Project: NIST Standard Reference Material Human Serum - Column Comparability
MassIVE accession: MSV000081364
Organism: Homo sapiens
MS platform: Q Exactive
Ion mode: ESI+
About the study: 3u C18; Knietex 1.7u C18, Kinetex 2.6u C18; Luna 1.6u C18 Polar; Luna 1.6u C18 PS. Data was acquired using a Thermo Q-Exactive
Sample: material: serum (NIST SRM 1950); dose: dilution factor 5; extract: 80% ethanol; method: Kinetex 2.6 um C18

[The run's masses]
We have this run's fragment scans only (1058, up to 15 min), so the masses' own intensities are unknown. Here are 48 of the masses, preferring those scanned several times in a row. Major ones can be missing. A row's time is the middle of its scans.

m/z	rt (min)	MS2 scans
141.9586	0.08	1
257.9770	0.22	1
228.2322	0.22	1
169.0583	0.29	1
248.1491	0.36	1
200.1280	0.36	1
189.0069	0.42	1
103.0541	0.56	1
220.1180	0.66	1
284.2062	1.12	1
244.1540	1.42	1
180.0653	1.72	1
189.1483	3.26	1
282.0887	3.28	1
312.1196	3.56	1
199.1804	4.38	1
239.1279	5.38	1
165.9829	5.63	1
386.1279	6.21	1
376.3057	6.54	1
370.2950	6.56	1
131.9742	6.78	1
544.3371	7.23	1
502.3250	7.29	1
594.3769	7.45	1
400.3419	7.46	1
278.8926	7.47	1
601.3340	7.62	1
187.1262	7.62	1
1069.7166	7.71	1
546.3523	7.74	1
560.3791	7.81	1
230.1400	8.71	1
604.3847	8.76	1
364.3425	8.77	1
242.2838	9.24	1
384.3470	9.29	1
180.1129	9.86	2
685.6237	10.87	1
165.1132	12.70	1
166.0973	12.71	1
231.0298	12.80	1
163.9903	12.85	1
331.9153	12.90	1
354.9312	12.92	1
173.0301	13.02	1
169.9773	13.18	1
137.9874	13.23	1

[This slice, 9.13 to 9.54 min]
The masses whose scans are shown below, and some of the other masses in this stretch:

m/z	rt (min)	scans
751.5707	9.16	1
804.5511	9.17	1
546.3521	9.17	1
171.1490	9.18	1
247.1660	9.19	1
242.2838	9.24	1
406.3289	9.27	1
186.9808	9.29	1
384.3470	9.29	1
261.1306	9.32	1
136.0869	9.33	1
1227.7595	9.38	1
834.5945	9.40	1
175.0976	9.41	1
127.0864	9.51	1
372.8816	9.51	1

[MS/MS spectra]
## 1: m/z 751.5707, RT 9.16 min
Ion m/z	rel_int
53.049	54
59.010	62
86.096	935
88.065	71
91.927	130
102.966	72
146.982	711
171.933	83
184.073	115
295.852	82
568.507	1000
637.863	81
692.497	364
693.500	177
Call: C41H81N2NaO6P+; most likely C41H81N2O6P as [M+Na]+. No structure assigned. Confidence 0.96. Class: Sphingolipids.
Peak formulas, by exact mass: 692.497: C38H72NNaO6P+ loss of C3H9N; 146.982: C2H5NaO4P+; 86.096: C5H12N+

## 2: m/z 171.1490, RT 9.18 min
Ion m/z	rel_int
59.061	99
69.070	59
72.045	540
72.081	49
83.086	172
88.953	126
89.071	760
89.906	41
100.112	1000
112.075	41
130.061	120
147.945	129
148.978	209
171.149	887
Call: C9H19N2O+; most likely C9H18N2O as [M+H]+. No structure assigned. Confidence 0.91.
Peak formulas, by exact mass: 171.149: precursor; 112.075: C6H10NO+ loss of C3H9N; 100.112: C6H14N+ loss of C3H5NO; 89.071: C3H9N2O+ loss of C6H10; 83.086: C6H11+ loss of C3H8N2O; 72.081: C4H10N+ loss of C5H9NO; 72.045: C3H6NO+ loss of C6H13N; 69.070: C5H9+ loss of C4H10N2O; 59.061: C2H7N2+ loss of C7H12O

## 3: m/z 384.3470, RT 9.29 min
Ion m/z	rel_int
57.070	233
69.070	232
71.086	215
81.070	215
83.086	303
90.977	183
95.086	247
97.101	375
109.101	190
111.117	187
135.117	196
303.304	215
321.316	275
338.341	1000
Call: C23H46NO3+; most likely C23H45NO3 as [M+H]+. No structure assigned. Confidence 0.95.
Peak formulas, by exact mass: 338.341: C22H44NO+ loss of CH2O2; 321.316: C22H41O+ loss of CH5NO2; 303.304: C22H39+; 135.117: C10H15+; 111.117: C8H15+; 109.101: C8H13+; 97.101: C7H13+; 95.086: C7H11+; 83.086: C6H11+; 81.070: C6H9+; 71.086: C5H11+; 69.070: C5H9+; 57.070: C4H9+
Candidates for C23H45NO3 [M+H]+, with the chance of each: 23-amino-23-oxotricosanoic acid, NC(=O)CCCCCCCCCCCCCCCCCCCCCC(=O)O: 0.14; something else: 0.86

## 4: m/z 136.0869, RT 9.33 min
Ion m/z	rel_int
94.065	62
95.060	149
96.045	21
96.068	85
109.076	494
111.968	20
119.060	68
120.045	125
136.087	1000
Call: The ion is C7H10N3+. Confidence 1.00.
Peak formulas, by exact mass: 136.087: precursor; 119.060: C7H7N2+ loss of NH3; 109.076: C6H9N2+ loss of HCN; 95.060: C5H7N2+ loss of C2H3N; 94.065: C6H8N+ loss of CH2N2

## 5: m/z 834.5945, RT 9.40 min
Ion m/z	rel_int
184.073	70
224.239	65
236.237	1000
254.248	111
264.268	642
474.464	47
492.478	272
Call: C44H84NO13+; most likely C44H83NO13 as [M+H]+. No structure assigned. Confidence 0.95. Class: Sphingolipids.
Peak formulas, by exact mass: 492.478: C32H62NO2+; 264.268: C18H34N+; 254.248: C16H32NO+; 236.237: C16H30N+

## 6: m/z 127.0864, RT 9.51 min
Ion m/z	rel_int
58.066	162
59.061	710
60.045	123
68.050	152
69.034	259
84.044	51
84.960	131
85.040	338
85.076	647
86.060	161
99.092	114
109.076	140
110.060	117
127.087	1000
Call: The ion is C6H11N2O+. Confidence 1.00.
Peak formulas, by exact mass: 127.087: precursor; 110.060: C6H8NO+ loss of NH3; 109.076: C6H9N2+ loss of H2O; 99.092: C5H11N2+ loss of CO; 86.060: C4H8NO+ loss of C2H3N; 85.076: C4H9N2+ loss of C2H2O; 85.040: C3H5N2O+ loss of C3H6; 84.044: C4H6NO+ loss of C2H5N; 69.034: C4H5O+ loss of C2H6N2; 68.050: C4H6N+ loss of C2H5NO; 60.045: C2H6NO+ loss of C4H5N; 59.061: C2H7N2+ loss of C4H4O; 58.066: C3H8N+ loss of C3H3NO

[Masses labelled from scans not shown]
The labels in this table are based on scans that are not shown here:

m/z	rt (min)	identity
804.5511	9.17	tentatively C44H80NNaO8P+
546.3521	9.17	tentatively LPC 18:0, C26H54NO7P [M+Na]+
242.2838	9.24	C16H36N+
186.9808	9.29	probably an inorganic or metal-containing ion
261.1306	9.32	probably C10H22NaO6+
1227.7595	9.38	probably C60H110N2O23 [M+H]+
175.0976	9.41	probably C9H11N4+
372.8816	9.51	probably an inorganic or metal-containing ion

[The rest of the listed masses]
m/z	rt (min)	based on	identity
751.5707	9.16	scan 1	probably C41H81N2O6P [M+Na]+
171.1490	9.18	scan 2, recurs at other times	probably C9H18N2O [M+H]+ (perhaps background, or a peak's tail)
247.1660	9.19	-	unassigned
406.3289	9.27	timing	probably [M+Na]+ of the molecule that gives 384.3470 (C23H45NO3)
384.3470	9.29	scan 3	probably C23H45NO3 [M+H]+
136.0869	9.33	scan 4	C7H10N3+
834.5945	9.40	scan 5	probably C44H83NO13 [M+H]+
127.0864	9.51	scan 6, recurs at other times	C6H11N2O+ (perhaps background, or a peak's tail)

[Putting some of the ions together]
- At 9.29 min, 2 masses probably come from one molecule, C23H45NO3: 384.3470 [M+H]+ and 406.3289 [M+Na]+.